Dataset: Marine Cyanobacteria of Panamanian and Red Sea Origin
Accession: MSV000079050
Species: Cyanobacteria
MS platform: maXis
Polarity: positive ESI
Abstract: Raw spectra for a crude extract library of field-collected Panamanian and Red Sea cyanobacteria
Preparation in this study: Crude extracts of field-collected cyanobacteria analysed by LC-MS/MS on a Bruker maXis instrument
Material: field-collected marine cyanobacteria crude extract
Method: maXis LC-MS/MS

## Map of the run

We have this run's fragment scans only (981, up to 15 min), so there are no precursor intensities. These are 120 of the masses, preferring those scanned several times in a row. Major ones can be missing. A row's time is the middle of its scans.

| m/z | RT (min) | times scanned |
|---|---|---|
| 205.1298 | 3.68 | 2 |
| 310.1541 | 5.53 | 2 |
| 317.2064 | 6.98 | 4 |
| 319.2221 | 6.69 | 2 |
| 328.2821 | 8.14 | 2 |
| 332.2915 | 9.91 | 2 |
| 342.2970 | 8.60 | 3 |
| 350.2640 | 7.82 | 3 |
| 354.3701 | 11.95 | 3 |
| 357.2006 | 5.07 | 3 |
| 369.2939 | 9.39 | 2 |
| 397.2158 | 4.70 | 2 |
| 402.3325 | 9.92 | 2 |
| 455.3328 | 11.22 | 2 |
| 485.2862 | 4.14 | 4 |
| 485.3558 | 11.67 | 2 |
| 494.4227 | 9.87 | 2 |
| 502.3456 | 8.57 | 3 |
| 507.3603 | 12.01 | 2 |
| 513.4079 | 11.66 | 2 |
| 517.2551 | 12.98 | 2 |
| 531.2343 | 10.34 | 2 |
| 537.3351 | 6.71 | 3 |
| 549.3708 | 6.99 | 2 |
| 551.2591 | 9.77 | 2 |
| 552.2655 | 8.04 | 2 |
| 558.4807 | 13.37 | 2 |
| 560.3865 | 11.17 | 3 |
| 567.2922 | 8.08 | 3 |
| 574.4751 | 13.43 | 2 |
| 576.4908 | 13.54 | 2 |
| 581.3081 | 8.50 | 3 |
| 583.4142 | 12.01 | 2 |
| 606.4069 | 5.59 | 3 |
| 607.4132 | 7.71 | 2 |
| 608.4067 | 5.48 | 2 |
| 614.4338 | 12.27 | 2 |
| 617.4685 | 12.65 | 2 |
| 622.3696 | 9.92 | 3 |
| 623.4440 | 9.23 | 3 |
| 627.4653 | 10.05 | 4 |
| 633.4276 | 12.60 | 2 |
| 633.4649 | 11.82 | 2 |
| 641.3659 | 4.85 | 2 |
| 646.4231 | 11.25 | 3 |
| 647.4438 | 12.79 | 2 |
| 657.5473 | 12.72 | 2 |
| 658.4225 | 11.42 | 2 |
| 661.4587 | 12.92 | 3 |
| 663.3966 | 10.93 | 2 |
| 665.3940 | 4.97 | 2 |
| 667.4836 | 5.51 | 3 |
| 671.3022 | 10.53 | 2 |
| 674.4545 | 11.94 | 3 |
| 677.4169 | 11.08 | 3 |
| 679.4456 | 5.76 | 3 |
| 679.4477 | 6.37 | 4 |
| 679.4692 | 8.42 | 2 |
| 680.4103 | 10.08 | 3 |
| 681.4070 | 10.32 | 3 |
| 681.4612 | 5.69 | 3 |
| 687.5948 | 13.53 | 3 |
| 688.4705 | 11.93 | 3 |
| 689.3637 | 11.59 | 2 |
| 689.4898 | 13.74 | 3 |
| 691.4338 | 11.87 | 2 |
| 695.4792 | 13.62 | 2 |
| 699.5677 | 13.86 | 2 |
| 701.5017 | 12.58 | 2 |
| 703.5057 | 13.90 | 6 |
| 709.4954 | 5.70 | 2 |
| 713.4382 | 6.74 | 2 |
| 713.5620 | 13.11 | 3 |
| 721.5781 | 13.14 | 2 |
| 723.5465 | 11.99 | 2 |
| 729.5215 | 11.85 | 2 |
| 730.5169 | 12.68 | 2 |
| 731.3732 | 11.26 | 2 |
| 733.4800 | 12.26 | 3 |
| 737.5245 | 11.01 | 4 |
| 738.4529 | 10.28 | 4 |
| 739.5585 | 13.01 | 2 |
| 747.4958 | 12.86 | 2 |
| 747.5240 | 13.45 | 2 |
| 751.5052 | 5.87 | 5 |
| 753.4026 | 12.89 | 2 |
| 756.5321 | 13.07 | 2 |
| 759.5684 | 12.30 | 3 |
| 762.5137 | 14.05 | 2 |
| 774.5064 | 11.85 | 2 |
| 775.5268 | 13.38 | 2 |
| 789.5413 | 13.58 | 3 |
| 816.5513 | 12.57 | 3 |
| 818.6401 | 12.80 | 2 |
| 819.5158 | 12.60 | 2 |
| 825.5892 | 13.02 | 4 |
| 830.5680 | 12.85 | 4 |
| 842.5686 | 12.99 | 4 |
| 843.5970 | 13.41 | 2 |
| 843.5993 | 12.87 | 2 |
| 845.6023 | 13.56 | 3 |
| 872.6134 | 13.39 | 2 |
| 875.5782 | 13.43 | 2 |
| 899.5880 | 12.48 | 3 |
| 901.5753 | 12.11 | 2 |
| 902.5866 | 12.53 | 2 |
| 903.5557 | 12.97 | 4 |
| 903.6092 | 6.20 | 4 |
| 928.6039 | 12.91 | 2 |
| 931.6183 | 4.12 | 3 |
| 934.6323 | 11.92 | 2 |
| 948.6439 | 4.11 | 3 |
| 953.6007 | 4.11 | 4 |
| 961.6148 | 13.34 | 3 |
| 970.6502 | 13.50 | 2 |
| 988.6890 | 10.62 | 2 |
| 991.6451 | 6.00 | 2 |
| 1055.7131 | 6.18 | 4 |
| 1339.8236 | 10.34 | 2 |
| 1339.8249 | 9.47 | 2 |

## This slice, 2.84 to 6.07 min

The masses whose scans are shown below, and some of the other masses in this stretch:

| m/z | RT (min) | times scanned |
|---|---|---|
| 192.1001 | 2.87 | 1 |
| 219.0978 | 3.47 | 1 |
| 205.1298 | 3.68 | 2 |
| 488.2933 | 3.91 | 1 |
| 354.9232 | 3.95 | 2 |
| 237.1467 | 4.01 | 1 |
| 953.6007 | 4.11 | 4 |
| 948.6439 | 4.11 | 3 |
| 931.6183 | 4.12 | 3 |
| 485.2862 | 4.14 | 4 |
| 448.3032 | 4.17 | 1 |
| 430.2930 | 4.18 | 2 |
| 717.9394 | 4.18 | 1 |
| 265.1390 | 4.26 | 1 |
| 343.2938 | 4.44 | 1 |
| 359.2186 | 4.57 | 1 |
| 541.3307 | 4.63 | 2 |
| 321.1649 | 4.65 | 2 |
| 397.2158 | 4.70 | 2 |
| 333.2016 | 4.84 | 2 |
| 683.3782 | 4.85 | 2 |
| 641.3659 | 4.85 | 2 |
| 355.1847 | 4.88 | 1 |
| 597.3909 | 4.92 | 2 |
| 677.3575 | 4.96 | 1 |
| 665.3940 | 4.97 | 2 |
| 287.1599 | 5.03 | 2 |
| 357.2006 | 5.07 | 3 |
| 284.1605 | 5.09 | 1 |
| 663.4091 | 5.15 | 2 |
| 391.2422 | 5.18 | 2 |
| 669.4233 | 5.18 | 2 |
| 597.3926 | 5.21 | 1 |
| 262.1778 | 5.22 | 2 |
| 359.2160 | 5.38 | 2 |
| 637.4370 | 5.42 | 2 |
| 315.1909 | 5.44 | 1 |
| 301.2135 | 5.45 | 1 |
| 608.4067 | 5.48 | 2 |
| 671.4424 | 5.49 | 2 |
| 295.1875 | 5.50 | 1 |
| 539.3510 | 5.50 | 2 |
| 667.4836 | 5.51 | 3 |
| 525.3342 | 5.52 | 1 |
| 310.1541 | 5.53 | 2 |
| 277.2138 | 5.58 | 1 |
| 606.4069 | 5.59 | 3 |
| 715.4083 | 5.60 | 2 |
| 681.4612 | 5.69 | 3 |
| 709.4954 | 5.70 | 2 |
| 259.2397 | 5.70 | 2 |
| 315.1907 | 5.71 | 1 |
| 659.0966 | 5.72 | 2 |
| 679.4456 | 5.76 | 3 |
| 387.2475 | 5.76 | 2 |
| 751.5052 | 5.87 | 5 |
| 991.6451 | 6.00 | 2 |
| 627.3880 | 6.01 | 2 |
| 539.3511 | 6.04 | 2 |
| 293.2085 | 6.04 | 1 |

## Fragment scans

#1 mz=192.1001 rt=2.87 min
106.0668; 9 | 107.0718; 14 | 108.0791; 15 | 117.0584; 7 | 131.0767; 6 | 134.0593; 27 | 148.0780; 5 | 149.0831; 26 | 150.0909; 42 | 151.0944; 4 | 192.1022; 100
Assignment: Composition C11H14NO2+; not identified further.
Assigned peaks:
  106.0668 = C7H8N+ (loss of C4H6O2)
  108.0791 = C7H10N+ (loss of C4H4O2)
  134.0593 = C8H8NO+ (loss of C3H6O)
  150.0909 = C9H12NO+ (loss of C2H2O)
  192.1022 = precursor

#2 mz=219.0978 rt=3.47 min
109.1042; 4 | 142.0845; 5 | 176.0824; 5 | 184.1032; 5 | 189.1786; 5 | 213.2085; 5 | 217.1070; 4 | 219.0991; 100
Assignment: Tentative composition C11H16NaO3+. Another ion of the same compound would help confirm this.

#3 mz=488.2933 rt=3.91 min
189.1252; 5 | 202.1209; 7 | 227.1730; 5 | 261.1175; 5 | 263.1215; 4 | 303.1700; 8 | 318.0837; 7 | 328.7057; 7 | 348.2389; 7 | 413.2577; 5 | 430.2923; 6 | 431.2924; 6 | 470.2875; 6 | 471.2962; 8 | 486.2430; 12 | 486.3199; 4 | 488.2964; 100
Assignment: Tentative composition C26H43NNaO6+. A better scan would help confirm this.
Chance of each structure for C26H43NO6 [M+Na]+:
  glycocholic acid, CC(CCC(=O)NCC(=O)O)C1CCC2C3C(O)CC4CC(O)CCC4(C)C3CC(O)C12C (0.06)
  glycohyocholic acid, CC(CCC(=O)NCC(=O)O)C1CCC2C3C(O)C(O)C4CC(O)CCC4(C)C3CCC12C (0.04)
  CC(CCC(=O)NCC(=O)O)C1CCC2C3CC(O)C4CC(O)CCC4(C)C3CC(O)C12C (0.03)
  CC(CCC(=O)NCC(=O)O)C1CCC2C3(O)CCC4CC(O)CCC4(C)C3CC(O)C12C (0.03)
  CC(CCC(=O)O)C1CCC2C3C(O)CC4CC(OC(=O)CN)CCC4(C)C3CC(O)C12C (0.03)
  not listed (0.81)
Assigned peaks:
  189.1252 = C11H18NaO+
  348.2389 = C17H34NO6+
  470.2875 = C26H41NNaO5+ (loss of H2O)
  488.2964 = precursor

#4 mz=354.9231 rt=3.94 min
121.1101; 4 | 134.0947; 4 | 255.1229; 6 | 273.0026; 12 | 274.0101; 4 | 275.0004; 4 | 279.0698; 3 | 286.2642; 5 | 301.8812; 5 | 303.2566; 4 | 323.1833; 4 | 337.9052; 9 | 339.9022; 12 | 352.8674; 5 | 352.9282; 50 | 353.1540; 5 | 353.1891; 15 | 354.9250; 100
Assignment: Reads as inorganic or metal-containing ion. A better scan would help confirm this.

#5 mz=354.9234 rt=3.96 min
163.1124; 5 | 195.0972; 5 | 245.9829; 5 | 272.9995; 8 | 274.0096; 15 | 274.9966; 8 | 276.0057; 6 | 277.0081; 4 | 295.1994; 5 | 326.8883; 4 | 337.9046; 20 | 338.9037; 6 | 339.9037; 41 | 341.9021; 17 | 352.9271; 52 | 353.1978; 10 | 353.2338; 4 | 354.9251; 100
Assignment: Reads as inorganic or metal-containing ion.

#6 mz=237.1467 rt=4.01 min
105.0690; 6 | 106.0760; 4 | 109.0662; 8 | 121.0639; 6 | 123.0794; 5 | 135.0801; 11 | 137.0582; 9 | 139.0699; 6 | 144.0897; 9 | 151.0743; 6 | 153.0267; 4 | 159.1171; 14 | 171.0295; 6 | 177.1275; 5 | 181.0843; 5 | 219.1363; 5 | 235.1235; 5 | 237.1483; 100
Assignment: Tentative composition C14H21O3+.
Assigned peaks:
  105.0690 = C8H9+
  109.0662 = C7H9O+
  121.0639 = C8H9O+
  123.0794 = C8H11O+
  135.0801 = C9H11O+
  137.0582 = C8H9O2+
  151.0743 = C9H11O2+ (loss of C5H10O)
  159.1171 = C12H15+ (loss of C2H6O3)
  177.1275 = C12H17O+ (loss of C2H4O2)
  181.0843 = C10H13O3+ (loss of C4H8)
  219.1363 = C14H19O2+ (loss of H2O)
  237.1483 = precursor

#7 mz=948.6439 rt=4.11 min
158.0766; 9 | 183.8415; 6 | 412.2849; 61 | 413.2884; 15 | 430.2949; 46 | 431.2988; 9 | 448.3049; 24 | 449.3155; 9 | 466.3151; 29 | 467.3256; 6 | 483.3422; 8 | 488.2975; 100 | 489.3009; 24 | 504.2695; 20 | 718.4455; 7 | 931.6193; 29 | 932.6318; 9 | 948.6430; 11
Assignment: Tentative composition C52H90N3O12+. Another ion of the same compound would help confirm this.
Assigned peaks:
  931.6193 = C52H87N2O12+ (loss of NH3)
  948.6430 = precursor

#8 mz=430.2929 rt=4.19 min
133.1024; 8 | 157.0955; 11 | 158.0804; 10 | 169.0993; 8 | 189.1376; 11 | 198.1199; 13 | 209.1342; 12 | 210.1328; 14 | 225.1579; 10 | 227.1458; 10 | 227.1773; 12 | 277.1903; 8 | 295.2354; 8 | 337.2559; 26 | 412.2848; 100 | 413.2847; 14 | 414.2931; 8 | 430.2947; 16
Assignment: [M+H-2H2O]+ of C26H43NO6, probably glycocholic acid, CC(CCC(=O)NCC(=O)O)C1CCC2C3C(O)CC4CC(O)CCC4(C)C3CC(O)C12C. Likely class: Steroids and steroid derivatives.
Chance of each structure for C26H43NO6 [M+H-2H2O]+:
  glycocholic acid, CC(CCC(=O)NCC(=O)O)C1CCC2C3C(O)CC4CC(O)CCC4(C)C3CC(O)C12C (0.71)
  CC(CCC(=O)NCC(=O)O)C1CCC2C3(O)CCC4CC(O)CCC4(C)C3CC(O)C12C (0.03)
  not listed (0.26)
Assigned peaks:
  133.1024 = C10H13+
  158.0804 = C7H12NO3+ (piece *C(C)CCC(=O)NCC(=O)O)
  169.0993 = C13H13+
  209.1342 = C16H17+
  227.1458 = C16H19O+
  227.1773 = C17H23+
  337.2559 = C24H33O+ (loss of C2H7NO3)
  412.2848 = C26H38NO3+ (loss of H2O)
  430.2947 = precursor

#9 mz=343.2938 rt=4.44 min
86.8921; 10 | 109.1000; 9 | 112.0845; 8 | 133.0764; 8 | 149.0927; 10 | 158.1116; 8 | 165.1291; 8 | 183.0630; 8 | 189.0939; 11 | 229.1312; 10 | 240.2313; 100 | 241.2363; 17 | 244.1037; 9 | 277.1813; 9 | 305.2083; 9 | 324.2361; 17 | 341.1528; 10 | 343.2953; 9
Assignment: Tentative composition C19H39N2O3+.
Assigned peaks:
  109.1000 = C8H13+
  133.0764 = C8H9N2+
  149.0927 = C5H13N2O3+
  165.1291 = C11H17O+
  240.2313 = C15H30NO+
  343.2953 = precursor

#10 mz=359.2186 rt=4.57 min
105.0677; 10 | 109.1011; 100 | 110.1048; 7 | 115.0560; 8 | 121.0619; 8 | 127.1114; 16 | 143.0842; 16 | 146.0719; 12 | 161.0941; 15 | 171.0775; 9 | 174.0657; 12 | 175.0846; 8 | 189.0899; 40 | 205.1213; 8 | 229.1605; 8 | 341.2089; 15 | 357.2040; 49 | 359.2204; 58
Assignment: Likely formula C22H30O4 ([M+H]+, ion C22H31O4+).
Chance of each structure for C22H30O4 [M+H]+:
  CC(C=CC=C(C)C(=O)CC12OC1(C)CC(O)CC2(C)C)=CC=CC=O (in silico) (0.11)
  not listed (0.89)
Assigned peaks:
  109.1011 = C8H13+
  115.0560 = C9H7+
  127.1114 = C8H15O+
  143.0842 = C11H11+
  189.0899 = C12H13O2+
  205.1213 = C13H17O2+
  229.1605 = C16H21O+
  341.2089 = C22H29O3+ (loss of H2O)
  359.2204 = precursor

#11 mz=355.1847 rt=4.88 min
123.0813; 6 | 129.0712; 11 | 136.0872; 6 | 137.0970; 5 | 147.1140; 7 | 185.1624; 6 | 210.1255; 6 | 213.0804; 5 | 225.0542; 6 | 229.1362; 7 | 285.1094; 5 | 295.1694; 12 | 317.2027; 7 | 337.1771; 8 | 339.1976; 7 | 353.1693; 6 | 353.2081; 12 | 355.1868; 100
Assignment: Likely formula C20H28O4 ([M+Na]+, ion C20H28NaO4+). Another ion of the same compound would help confirm this.
Assigned peaks:
  123.0813 = C8H11O+
  129.0712 = C10H9+
  137.0970 = C9H13O+
  225.0542 = C12H10NaO3+
  285.1094 = C15H18NaO4+ (loss of C5H10)
  337.1771 = C20H26NaO3+ (loss of H2O)
  355.1868 = precursor

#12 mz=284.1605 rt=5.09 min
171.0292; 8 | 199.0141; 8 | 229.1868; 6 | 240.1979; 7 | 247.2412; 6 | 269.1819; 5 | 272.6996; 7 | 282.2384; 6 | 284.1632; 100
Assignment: Tentative composition C16H23NNaO2+. Another ion of the same compound would help confirm this.

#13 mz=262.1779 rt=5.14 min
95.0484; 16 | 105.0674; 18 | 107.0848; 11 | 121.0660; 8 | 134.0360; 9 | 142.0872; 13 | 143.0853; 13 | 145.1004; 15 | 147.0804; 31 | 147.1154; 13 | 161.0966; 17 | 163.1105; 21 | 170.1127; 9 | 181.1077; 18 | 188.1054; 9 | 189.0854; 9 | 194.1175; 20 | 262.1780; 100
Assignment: Tentative composition C16H24NO2+.
Chance of each structure for C16H23NO2 [M+H]+:
  Bufuralol, CCc1cccc2cc(C(O)CNC(C)(C)C)oc12 (0.22)
  not listed (0.78)
Assigned peaks:
  95.0484 = C6H7O+
  107.0848 = C8H11+
  121.0660 = C8H9O+
  142.0872 = C7H12NO2+
  143.0853 = C11H11+
  145.1004 = C11H13+
  147.0804 = C10H11O+
  147.1154 = C11H15+
  161.0966 = C11H13O+
  163.1105 = C11H15O+ (loss of C5H9NO)
  188.1054 = C12H14NO+ (loss of C4H10O)
  194.1175 = C11H16NO2+ (loss of C5H8)
  262.1780 = precursor

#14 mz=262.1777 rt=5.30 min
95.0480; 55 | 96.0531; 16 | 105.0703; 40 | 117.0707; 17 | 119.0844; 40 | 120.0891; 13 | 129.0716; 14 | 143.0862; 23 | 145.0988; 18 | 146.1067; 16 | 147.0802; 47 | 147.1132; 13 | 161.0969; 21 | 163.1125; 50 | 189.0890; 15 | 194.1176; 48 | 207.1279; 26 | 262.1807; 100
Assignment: Tentative composition C16H24NO2+.
Assigned peaks:
  95.0480 = C6H7O+
  105.0703 = C8H9+
  117.0707 = C9H9+
  119.0844 = C9H11+
  129.0716 = C10H9+
  143.0862 = C11H11+
  147.0802 = C10H11O+
  161.0969 = C11H13O+
  163.1125 = C11H15O+ (loss of C5H9NO)
  189.0890 = C12H13O2+ (loss of C4H11N)
  194.1176 = C11H16NO2+ (loss of C5H8)
  262.1807 = precursor

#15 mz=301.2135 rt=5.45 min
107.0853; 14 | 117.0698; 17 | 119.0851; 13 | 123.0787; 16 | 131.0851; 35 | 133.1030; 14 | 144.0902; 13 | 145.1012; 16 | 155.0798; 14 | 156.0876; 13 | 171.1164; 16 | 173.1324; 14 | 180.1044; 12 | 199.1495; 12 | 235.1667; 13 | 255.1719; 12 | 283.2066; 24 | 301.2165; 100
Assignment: Tentative composition C20H29O2+.
Assigned peaks:
  107.0853 = C8H11+
  117.0698 = C9H9+
  119.0851 = C9H11+
  123.0787 = C8H11O+
  131.0851 = C10H11+
  133.1030 = C10H13+
  145.1012 = C11H13+
  171.1164 = C13H15+
  173.1324 = C13H17+
  199.1495 = C15H19+
  235.1667 = C15H23O2+ (loss of C5H6)
  255.1719 = C18H23O+ (loss of C2H6O)
  283.2066 = C20H27O+ (loss of H2O)
  301.2165 = precursor

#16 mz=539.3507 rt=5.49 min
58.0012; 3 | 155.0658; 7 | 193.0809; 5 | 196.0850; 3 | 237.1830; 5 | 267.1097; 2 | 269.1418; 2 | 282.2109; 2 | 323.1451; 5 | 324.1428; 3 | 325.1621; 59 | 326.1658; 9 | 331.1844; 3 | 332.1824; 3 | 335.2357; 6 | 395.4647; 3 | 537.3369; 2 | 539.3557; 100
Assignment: Tentative composition C28H52NaO8+.
Assigned peaks:
  323.1451 = C15H24NaO6+
  325.1621 = C15H26NaO6+
  539.3557 = precursor

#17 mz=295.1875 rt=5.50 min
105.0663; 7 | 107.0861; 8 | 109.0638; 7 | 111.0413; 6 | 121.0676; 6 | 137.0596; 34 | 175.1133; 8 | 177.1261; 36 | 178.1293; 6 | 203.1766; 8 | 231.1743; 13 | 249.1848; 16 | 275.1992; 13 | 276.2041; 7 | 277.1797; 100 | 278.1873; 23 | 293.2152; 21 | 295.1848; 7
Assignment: Tentative composition C17H27O4+.
Assigned peaks:
  107.0861 = C8H11+
  109.0638 = C7H9O+
  137.0596 = C8H9O2+
  175.1133 = C12H15O+
  177.1261 = C12H17O+
  231.1743 = C16H23O+ (loss of CH2O2 + H2O)
  249.1848 = C16H25O2+ (loss of CH2O2)
  277.1797 = C17H25O3+ (loss of H2O)

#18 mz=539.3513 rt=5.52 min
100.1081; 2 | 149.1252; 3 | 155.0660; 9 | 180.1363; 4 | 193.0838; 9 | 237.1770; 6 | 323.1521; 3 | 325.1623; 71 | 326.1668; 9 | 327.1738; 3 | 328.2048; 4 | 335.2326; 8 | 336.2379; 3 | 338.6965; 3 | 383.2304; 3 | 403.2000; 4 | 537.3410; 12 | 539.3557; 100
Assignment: Tentative composition C28H52NaO8+.
Assigned peaks:
  325.1623 = C15H26NaO6+
  539.3557 = precursor

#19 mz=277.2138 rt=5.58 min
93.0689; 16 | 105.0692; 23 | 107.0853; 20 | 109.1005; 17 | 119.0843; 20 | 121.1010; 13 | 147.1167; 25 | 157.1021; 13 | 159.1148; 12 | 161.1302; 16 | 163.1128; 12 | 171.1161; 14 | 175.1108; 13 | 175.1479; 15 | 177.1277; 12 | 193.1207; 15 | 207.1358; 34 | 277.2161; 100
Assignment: Composition C18H29O2+; not identified further.
Assigned peaks:
  93.0689 = C7H9+
  105.0692 = C8H9+
  107.0853 = C8H11+
  109.1005 = C8H13+
  119.0843 = C9H11+
  121.1010 = C9H13+
  147.1167 = C11H15+
  163.1128 = C11H15O+
  175.1108 = C12H15O+
  175.1479 = C13H19+
  177.1277 = C12H17O+
  193.1207 = C12H17O2+ (loss of C6H12)
  207.1358 = C13H19O2+ (loss of C5H10)
  277.2161 = precursor

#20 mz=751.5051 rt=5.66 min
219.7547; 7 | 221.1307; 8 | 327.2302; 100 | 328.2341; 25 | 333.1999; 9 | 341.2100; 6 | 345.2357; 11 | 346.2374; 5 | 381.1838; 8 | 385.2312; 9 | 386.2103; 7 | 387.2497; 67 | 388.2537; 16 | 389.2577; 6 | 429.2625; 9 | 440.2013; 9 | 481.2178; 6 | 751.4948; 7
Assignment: Tentative composition C44H72NaO8+.
Assigned peaks:
  333.1999 = C18H30NaO4+
  385.2312 = C22H34NaO4+
  481.2178 = C26H34NaO7+

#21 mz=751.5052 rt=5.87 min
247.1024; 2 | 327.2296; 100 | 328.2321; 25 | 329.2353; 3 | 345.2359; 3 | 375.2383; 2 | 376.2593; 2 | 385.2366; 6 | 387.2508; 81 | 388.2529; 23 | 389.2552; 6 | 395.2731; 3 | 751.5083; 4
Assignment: Tentative composition C44H72NaO8+.

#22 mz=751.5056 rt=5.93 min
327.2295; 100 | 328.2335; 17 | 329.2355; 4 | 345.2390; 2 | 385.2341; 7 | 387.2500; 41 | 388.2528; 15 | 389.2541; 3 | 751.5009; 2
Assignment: Tentative composition C44H72NaO8+.

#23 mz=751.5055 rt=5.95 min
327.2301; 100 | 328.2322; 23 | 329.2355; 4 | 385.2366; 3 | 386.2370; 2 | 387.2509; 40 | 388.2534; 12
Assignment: Tentative composition C44H72NaO8+. A better scan would help confirm this.

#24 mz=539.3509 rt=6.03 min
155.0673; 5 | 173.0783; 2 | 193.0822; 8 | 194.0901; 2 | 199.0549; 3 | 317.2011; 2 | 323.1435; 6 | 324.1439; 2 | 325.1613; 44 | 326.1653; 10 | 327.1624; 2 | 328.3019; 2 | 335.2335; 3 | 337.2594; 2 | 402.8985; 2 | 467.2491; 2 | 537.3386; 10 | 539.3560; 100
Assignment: Tentative composition C28H52NaO8+.
Assigned peaks:
  155.0673 = C6H12NaO3+
  173.0783 = C6H14NaO4+
  193.0822 = C9H14NaO3+
  323.1435 = C15H24NaO6+
  325.1613 = C15H26NaO6+
  539.3560 = precursor

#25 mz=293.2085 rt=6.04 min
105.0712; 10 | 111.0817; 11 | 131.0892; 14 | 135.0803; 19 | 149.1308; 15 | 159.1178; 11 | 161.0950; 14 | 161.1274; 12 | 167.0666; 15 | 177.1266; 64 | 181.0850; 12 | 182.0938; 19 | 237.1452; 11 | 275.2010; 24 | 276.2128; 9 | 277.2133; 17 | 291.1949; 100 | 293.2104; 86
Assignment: Tentative composition C18H29O3+.
Assigned peaks:
  105.0712 = C8H9+
  111.0817 = C7H11O+
  135.0803 = C9H11O+
  149.1308 = C11H17+
  159.1178 = C12H15+
  161.0950 = C11H13O+
  177.1266 = C12H17O+
  181.0850 = C10H13O3+
  275.2010 = C18H27O2+ (loss of H2O)
  293.2104 = precursor

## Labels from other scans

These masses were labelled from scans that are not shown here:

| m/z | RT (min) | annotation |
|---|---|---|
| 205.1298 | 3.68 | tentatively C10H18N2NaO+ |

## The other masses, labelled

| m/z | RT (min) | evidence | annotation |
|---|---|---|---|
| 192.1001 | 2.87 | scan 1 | C11H14NO2+ |
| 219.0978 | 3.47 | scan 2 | tentatively C11H16NaO3+ |
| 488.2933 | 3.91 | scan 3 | tentatively C26H43NNaO6+ |
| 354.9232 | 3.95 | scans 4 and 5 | probably an inorganic or metal-containing ion |
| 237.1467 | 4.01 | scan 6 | tentatively C14H21O3+ |
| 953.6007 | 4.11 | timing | probably [2M+Na]+ of the molecule that gives 430.2930 (likely glycocholic acid) |
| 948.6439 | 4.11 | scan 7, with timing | probably [2M+NH4]+ of the molecule that gives 430.2930 (likely glycocholic acid) |
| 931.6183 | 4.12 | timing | probably [2M+H]+ of the molecule that gives 430.2930 (likely glycocholic acid) |
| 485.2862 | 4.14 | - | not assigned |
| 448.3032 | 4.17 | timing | probably [M+H-H2O]+ of the molecule that gives 430.2930 (likely glycocholic acid) |
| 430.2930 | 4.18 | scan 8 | likely glycocholic acid, C26H43NO6 [M+H-2H2O]+ |
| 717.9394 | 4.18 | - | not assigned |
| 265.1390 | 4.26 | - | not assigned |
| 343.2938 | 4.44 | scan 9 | tentatively C19H39N2O3+ |
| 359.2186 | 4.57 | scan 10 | probably C22H30O4 [M+H]+ |
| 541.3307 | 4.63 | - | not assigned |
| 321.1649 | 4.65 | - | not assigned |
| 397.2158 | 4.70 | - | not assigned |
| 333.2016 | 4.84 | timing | probably [M+H]+ of the molecule that gives 355.1847 (C20H28O4) |
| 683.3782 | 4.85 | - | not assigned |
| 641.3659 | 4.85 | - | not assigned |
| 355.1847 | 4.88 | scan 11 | probably C20H28O4 [M+Na]+ |
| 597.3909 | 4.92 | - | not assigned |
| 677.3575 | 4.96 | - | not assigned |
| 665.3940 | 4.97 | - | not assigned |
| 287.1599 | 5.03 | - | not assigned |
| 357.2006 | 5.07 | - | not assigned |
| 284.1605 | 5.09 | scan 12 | tentatively C16H23NNaO2+ |
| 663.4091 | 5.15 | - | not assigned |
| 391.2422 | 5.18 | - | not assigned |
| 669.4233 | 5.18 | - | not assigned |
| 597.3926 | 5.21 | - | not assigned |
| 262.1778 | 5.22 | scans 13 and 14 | tentatively C16H24NO2+ |
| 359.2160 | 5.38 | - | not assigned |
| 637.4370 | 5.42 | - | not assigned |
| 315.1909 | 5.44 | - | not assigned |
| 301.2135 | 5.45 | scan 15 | tentatively C20H29O2+ |
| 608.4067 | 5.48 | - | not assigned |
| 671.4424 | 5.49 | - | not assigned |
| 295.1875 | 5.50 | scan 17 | tentatively C17H27O4+ |
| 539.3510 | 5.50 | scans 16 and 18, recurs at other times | tentatively C28H52NaO8+ (perhaps background, or a peak's tail) |
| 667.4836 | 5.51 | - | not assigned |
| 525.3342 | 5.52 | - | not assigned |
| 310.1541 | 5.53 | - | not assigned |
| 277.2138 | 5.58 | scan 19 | C18H29O2+ |
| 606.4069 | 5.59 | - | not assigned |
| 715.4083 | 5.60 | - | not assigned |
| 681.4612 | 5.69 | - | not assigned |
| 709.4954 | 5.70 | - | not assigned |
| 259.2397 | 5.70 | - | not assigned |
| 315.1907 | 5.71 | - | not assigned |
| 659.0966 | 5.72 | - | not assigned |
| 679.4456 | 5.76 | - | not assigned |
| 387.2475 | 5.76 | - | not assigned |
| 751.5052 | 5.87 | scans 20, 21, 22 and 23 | tentatively C44H72NaO8+ |
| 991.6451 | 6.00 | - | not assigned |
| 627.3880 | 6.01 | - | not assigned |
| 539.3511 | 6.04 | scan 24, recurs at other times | tentatively C28H52NaO8+ (perhaps background, or a peak's tail) |
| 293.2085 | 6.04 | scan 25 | tentatively C18H29O3+ |

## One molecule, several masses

- At 4.18 min, 5 masses probably come from one molecule, likely glycocholic acid (C26H43NO6): 430.2930 [M+H-2H2O]+, 448.3032 [M+H-H2O]+, 931.6183 [2M+H]+, 953.6007 [2M+Na]+ and 948.6439 [2M+NH4]+.
- At 4.88 min, 2 masses probably come from one molecule, C20H28O4: 355.1847 [M+Na]+ and 333.2016 [M+H]+.